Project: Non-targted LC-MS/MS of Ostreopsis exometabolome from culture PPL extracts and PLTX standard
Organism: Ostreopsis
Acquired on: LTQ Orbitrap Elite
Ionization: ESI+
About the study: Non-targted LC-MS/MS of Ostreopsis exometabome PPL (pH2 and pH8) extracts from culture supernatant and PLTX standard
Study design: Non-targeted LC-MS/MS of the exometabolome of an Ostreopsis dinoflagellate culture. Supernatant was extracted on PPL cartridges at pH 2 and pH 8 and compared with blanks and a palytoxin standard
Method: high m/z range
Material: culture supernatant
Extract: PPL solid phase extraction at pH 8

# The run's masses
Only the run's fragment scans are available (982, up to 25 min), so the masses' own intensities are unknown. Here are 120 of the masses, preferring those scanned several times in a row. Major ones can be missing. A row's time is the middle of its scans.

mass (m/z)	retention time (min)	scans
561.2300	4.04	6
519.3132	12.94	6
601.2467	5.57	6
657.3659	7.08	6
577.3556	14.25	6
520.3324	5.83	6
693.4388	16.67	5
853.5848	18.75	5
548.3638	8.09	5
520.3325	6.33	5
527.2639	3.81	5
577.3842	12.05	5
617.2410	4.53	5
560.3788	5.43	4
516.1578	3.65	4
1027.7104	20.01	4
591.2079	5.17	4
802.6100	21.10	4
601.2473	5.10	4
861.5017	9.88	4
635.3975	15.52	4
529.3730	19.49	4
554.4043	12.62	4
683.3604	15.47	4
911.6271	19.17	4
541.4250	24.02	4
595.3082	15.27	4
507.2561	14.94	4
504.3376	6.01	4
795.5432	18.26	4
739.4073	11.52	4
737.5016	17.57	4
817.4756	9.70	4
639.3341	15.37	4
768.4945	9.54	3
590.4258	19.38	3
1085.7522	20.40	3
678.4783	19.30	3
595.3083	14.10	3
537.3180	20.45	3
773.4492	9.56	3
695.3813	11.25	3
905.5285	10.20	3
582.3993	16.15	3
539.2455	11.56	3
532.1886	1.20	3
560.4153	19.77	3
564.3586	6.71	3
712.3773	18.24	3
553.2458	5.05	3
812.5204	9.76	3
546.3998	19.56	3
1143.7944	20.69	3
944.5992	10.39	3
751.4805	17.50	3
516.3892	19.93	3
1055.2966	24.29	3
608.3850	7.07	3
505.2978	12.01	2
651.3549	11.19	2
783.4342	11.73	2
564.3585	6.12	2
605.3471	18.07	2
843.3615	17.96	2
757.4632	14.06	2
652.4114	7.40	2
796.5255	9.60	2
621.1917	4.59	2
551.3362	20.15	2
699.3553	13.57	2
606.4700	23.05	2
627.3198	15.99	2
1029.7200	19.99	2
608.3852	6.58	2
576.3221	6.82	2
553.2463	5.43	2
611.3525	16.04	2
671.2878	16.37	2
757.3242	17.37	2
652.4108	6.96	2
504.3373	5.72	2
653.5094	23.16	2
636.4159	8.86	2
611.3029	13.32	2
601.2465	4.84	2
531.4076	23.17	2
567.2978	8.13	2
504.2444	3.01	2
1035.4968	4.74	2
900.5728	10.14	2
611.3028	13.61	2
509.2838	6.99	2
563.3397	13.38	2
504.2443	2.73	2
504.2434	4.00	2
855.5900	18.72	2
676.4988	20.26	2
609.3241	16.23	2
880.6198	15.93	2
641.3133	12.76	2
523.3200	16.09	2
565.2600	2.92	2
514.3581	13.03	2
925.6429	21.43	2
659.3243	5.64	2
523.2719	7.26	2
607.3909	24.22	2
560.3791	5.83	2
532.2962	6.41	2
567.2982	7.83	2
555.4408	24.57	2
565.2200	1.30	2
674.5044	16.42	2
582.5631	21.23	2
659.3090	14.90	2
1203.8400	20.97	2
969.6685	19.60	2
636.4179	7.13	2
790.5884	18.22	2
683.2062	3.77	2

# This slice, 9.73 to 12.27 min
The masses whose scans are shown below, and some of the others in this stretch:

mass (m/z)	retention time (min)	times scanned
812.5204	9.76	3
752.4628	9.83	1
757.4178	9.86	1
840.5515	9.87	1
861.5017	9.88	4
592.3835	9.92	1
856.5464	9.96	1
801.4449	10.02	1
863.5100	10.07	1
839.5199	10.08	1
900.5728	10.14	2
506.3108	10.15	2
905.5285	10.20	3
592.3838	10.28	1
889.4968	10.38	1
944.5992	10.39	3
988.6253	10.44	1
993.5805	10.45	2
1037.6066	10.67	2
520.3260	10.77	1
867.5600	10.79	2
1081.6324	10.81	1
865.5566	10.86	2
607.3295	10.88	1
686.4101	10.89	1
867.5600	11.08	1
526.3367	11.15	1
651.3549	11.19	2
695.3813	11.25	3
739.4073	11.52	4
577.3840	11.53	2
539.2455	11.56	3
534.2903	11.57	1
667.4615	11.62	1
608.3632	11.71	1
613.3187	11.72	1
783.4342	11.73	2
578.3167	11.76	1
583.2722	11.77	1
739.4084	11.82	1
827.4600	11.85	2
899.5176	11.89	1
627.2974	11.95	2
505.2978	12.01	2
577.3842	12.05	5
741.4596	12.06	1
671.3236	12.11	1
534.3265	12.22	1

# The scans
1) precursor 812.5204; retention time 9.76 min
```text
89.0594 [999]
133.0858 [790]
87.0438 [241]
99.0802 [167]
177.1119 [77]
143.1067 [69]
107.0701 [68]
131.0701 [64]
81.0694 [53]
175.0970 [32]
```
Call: Ion C36H78NO18+, likely [M+NH4]+ of C36H74O18; structure open. Likely class: Organooxygen compounds.
Annotated peaks:
81.0694 = C6H9+
87.0438 = C4H7O2+
89.0594 = C4H9O2+
99.0802 = C6H11O+
107.0701 = C4H11O3+
131.0701 = C6H11O3+
133.0858 = C6H13O3+
143.1067 = C8H15O2+
177.1119 = C8H17O4+

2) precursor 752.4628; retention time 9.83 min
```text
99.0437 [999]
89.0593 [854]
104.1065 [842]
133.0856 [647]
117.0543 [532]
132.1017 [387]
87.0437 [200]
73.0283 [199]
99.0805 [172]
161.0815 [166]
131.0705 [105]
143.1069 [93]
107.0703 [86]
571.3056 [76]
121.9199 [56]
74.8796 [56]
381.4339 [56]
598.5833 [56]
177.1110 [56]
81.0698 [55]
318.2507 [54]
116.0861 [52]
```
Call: Tentative composition C33H70NO17+.
Annotated peaks:
73.0283 = C3H5O2+
81.0698 = C6H9+
87.0437 = C4H7O2+
89.0593 = C4H9O2+
99.0437 = C5H7O2+
99.0805 = C6H11O+
107.0703 = C4H11O3+
117.0543 = C5H9O3+
131.0705 = C6H11O3+
133.0856 = C6H13O3+
143.1069 = C8H15O2+
161.0815 = C7H13O4+
177.1110 = C8H17O4+

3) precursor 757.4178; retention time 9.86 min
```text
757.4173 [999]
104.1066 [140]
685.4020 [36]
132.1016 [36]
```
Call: Tentative composition C33H66NaO17+. Another ion of the same compound would help confirm this.

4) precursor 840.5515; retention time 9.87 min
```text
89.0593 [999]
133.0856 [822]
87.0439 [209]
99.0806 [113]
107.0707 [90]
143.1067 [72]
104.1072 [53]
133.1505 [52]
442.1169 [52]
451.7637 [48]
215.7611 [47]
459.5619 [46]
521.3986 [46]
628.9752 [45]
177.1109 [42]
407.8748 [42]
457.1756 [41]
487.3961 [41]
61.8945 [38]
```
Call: Tentative composition C38H82NO18+.
Annotated peaks:
87.0439 = C4H7O2+
89.0593 = C4H9O2+
99.0806 = C6H11O+
107.0707 = C4H11O3+
133.0856 = C6H13O3+
143.1067 = C8H15O2+
177.1109 = C8H17O4+

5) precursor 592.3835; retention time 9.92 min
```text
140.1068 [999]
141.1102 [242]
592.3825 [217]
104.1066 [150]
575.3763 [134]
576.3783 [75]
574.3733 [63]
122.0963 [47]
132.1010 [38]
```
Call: The ion is C33H54NO8+.
Annotated peaks:
104.1066 = C5H14NO+
122.0963 = C8H12N+
140.1068 = C8H14NO+
574.3733 = C33H52NO7+
592.3825 = precursor

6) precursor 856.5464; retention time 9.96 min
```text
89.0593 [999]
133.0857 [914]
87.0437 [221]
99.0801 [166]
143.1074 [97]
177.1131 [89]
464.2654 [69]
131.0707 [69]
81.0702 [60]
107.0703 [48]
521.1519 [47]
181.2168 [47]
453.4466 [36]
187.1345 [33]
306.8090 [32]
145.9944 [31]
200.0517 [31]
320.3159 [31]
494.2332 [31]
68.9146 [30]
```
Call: Tentative composition C38H82NO19+. Likely class: Organooxygen compounds.
Candidates for C38H78O19 [M+NH4]+, with the chance of each:
8% CCC(CO)(COCCOCCOCCOCCOCCOCCOCCOCCO)COCCOCCOCCOCCOCCOCCOCCOCCO (in silico)
4% OCCOCCOCCOCCOCCOCCOCCOCCOCCCCOCCOCCOCCOCCOCCOCCOCCOCCOCCO
88% none of these
Annotated peaks:
81.0702 = C6H9+
87.0437 = C4H7O2+
89.0593 = C4H9O2+
99.0801 = C6H11O+
107.0703 = C4H11O3+
131.0707 = C6H11O3+
133.0857 = C6H13O3+
143.1074 = C8H15O2+
464.2654 = C25H38NO7+

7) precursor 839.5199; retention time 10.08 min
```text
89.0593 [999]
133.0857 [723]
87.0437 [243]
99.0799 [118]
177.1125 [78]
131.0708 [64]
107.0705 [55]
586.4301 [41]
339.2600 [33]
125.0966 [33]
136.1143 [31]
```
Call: Tentative composition C38H79O19+.
Candidates for C38H78O19 [M+H]+, with the chance of each:
5% OCCOCCOCCOCCOCCOCCOCCOCCOCCCCOCCOCCOCCOCCOCCOCCOCCOCCOCCO
5% CCC(CO)(COCCOCCOCCOCCOCCOCCOCCOCCO)COCCOCCOCCOCCOCCOCCOCCOCCO (in silico)
90% none of these
Annotated peaks:
87.0437 = C4H7O2+
89.0593 = C4H9O2+
99.0799 = C6H11O+
107.0705 = C4H11O3+
131.0708 = C6H11O3+
133.0857 = C6H13O3+
177.1125 = C8H17O4+

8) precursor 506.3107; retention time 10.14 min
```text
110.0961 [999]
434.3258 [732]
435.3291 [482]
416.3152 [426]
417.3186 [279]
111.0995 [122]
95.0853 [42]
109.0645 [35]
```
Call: Tentative composition C28H44NO7+.
Annotated peaks:
95.0853 = C7H11+
110.0961 = C7H12N+
416.3152 = C26H42NO3+
434.3258 = C26H44NO4+

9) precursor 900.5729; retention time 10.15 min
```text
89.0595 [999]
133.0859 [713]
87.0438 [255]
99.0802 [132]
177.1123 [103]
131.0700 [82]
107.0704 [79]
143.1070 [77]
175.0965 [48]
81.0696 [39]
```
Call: Tentative composition C40H86NO20+.
Annotated peaks:
87.0438 = C4H7O2+
89.0595 = C4H9O2+
99.0802 = C6H11O+
107.0704 = C4H11O3+
131.0700 = C6H11O3+
133.0859 = C6H13O3+
143.1070 = C8H15O2+
175.0965 = C8H15O4+
177.1123 = C8H17O4+

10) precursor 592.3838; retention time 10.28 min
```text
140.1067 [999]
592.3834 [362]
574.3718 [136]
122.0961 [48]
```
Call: The ion is C33H54NO8+.
Annotated peaks:
122.0961 = C8H12N+
140.1067 = C8H14NO+
574.3718 = C33H52NO7+
592.3834 = precursor

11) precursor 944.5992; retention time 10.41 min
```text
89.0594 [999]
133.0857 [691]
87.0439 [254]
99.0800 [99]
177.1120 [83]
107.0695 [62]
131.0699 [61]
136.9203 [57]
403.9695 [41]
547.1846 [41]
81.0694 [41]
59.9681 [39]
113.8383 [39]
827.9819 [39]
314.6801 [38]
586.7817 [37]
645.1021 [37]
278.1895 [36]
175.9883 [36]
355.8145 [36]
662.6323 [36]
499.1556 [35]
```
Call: Tentative composition C42H90NO21+.
Annotated peaks:
81.0694 = C6H9+
87.0439 = C4H7O2+
89.0594 = C4H9O2+
99.0800 = C6H11O+
107.0695 = C4H11O3+
131.0699 = C6H11O3+
133.0857 = C6H13O3+
177.1120 = C8H17O4+

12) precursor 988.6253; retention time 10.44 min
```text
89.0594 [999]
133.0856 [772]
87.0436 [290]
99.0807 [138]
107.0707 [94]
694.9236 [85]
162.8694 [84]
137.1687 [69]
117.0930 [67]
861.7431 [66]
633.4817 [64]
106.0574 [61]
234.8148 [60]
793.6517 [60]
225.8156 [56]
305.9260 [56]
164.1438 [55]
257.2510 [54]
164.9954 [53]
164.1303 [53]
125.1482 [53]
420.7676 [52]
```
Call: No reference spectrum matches. No confident formula. Fragments with one fitting formula: 164.1438 C11H18N+, 133.0856 C6H13O3+, 107.0707 C4H11O3+, 99.0807 C6H11O+, 89.0594 C4H9O2+, 87.0436 C4H7O2+.

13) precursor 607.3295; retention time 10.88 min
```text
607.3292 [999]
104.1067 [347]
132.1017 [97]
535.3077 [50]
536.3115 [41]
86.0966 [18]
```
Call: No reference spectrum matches. No confident formula. Fragments with one fitting formula: 132.1017 C6H14NO2+, 104.1067 C5H14NO+, 86.0966 C5H12N+.

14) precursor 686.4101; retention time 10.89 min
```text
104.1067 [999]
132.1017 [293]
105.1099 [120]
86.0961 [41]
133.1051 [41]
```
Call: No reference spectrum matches. Candidate ion formulas, none certain: C35H60NO12+, score 0.49. Fragments with one fitting formula: 132.1017 C6H14NO2+, 104.1067 C5H14NO+.

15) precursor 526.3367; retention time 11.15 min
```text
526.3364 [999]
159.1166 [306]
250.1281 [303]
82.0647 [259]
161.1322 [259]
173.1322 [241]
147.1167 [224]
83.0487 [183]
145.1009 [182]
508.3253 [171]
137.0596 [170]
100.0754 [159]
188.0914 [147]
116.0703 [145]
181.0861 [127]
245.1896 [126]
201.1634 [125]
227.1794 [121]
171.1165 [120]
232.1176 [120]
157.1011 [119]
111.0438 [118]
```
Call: The ion is C28H48NO8+.
Annotated peaks:
82.0647 = C5H8N+
83.0487 = C5H7O+
100.0754 = C5H10NO+
111.0438 = C6H7O2+
116.0703 = C5H10NO2+
137.0596 = C8H9O2+
145.1009 = C11H13+
147.1167 = C11H15+
157.1011 = C12H13+
159.1166 = C12H15+
161.1322 = C12H17+
171.1165 = C13H15+
173.1322 = C13H17+
181.0861 = C10H13O3+
188.0914 = C8H14NO4+
201.1634 = C15H21+
227.1794 = C17H23+
232.1176 = C10H18NO5+
245.1896 = C17H25O+
250.1281 = C10H20NO6+
508.3253 = C28H46NO7+
526.3364 = precursor

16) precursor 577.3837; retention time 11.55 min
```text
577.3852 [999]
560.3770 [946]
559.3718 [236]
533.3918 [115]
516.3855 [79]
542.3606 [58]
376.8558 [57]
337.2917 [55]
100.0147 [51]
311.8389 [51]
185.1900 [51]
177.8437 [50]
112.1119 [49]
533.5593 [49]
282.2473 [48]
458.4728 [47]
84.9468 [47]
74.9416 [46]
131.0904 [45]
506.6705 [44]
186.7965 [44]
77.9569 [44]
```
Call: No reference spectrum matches. No confident formula. Losses from the precursor: H2O to 559.3718, CO2 to 533.3918. Fragments with one fitting formula: 112.1119 C7H14N+.

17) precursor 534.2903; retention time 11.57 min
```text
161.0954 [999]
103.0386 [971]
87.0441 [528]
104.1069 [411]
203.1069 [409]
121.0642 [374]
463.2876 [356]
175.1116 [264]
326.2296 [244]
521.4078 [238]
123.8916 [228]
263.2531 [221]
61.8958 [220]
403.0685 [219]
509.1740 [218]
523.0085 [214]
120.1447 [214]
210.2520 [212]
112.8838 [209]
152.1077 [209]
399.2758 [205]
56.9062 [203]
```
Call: The ion is C25H44NO11+. Another ion of the same compound would help confirm this.
Annotated peaks:
87.0441 = C4H7O2+
103.0386 = C4H7O3+
121.0642 = C8H9O+
152.1077 = C9H14NO+
161.0954 = C11H13O+
175.1116 = C12H15O+
203.1069 = C13H15O2+
463.2876 = C23H43O9+

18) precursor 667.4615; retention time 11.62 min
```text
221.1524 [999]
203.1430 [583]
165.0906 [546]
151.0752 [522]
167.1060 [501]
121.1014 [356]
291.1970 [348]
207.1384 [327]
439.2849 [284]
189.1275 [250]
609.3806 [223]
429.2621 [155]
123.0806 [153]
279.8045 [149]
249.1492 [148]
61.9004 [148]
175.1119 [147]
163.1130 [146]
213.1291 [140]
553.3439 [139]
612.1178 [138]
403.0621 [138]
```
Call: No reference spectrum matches. No confident formula. Fragments with one fitting formula: 123.0806 C8H11O+, 121.1014 C9H13+.

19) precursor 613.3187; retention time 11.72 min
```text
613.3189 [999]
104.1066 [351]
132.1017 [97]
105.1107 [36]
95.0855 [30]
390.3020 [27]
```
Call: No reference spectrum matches. No confident formula. Fragments with one fitting formula: 132.1017 C6H14NO2+, 104.1066 C5H14NO+, 95.0855 C7H11+.

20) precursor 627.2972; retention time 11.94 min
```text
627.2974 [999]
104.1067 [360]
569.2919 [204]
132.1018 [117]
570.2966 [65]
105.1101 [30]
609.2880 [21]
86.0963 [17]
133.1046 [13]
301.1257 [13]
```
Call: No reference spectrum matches. No confident formula. Fragments with one fitting formula: 132.1018 C6H14NO2+, 104.1067 C5H14NO+.

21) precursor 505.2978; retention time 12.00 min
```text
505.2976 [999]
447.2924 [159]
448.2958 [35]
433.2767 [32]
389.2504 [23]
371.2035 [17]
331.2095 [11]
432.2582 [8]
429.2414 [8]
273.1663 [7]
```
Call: Ion C23H46NaO10+, likely [M+Na]+ of C23H46O10; structure open.
Candidates for C23H46O10 [M+Na]+, with the chance of each:
12% CC(O)COC(C)COC(C)COC(C)COC(C)COC(C)COC(C)COCC(=O)O (in silico)
7% CC(CO)OCC(C)OCC(C)OCC(C)OCC(C)OCC(C)OCC(C)OCC(=O)O (in silico)
81% none of these
Annotated peaks:
273.1663 = C12H26NaO5+
371.2035 = C17H32NaO7+
389.2504 = C18H38NaO7+
505.2976 = precursor

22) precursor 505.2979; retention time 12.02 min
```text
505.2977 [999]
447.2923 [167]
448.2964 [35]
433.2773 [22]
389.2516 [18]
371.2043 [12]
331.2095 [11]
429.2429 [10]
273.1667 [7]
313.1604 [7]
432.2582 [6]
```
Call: Ion C23H46NaO10+, likely [M+Na]+ of C23H46O10; structure open.
Candidates for C23H46O10 [M+Na]+, with the chance of each:
12% CC(O)COC(C)COC(C)COC(C)COC(C)COC(C)COC(C)COCC(=O)O (in silico)
7% CC(CO)OCC(C)OCC(C)OCC(C)OCC(C)OCC(C)OCC(C)OCC(=O)O (in silico)
81% none of these
Annotated peaks:
273.1667 = C12H26NaO5+
371.2043 = C17H32NaO7+
505.2977 = precursor

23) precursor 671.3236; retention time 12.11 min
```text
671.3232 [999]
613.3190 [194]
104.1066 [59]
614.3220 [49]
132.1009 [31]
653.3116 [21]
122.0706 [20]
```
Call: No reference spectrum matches. Candidate ion formulas, none certain: C41H43N4O5+, score 0.09. Losses from the precursor: H2O to 653.3116. Fragments with one fitting formula: 122.0706 C6H8N3+, 104.1066 C5H14NO+.

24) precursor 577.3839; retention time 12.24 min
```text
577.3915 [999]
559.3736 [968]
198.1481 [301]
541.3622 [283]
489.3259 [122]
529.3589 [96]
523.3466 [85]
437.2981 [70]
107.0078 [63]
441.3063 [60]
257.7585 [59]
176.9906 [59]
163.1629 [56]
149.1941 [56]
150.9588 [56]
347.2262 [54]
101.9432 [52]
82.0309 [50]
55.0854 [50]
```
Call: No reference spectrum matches. No confident formula. Losses from the precursor: H2O to 559.3736, 2 H2O to 541.3622.

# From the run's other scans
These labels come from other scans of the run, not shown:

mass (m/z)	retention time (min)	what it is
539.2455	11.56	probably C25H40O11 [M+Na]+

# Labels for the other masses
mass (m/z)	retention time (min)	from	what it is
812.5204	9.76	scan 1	probably C36H74O18 [M+NH4]+, in a PEG-type series, so probably a contaminant
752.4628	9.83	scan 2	tentatively C33H70NO17+
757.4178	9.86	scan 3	tentatively C33H66NaO17+
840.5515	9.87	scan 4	tentatively C38H82NO18+, in a PEG-type series, so probably a contaminant
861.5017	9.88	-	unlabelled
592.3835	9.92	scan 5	C33H54NO8+
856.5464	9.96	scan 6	tentatively C38H82NO19+, in a PEG-type series, so probably a contaminant
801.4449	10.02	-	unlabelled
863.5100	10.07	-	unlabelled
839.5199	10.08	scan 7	tentatively C38H79O19+
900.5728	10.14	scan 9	tentatively C40H86NO20+, in a PEG-type series, so probably a contaminant
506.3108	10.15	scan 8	tentatively C28H44NO7+
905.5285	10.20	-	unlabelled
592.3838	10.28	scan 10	C33H54NO8+
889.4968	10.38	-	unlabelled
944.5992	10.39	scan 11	tentatively C42H90NO21+, in a PEG-type series, so probably a contaminant
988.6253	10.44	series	probably a PEG-type polymer or detergent, one of a series 44.026 Da apart in neutral mass
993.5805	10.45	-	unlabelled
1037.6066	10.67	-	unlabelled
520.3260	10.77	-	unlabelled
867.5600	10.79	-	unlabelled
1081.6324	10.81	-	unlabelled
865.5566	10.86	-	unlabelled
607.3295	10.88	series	probably a PEG-type polymer or detergent, one of a series 44.026 Da apart in neutral mass
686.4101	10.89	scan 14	unlabelled
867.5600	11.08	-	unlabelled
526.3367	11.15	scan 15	C28H48NO8+
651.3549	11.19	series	probably a PEG-type polymer or detergent, one of a series 44.026 Da apart in neutral mass
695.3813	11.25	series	probably a PEG-type polymer or detergent, one of a series 44.026 Da apart in neutral mass
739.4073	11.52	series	probably a PEG-type polymer or detergent, one of a series 44.026 Da apart in neutral mass
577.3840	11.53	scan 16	unlabelled
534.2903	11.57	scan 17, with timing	probably [M+NH4]+ of the molecule that gives 539.2455 (C25H40O11)
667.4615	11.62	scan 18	unlabelled
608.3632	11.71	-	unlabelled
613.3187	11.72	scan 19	unlabelled
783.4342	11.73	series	probably a PEG-type polymer or detergent, one of a series 44.026 Da apart in neutral mass
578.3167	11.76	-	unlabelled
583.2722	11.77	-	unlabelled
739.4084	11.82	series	probably a PEG-type polymer or detergent, one of a series 44.026 Da apart in neutral mass
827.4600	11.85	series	probably a PEG-type polymer or detergent, one of a series 44.026 Da apart in neutral mass
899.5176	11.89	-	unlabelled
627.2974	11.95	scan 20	unlabelled
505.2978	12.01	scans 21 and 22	probably C23H46O10 [M+Na]+
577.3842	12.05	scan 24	unlabelled
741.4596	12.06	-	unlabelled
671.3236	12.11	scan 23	unlabelled
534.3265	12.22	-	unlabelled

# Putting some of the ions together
- At 11.56 min, 2 masses probably come from one molecule, C25H40O11: 539.2455 [M+Na]+ and 534.2903 [M+NH4]+.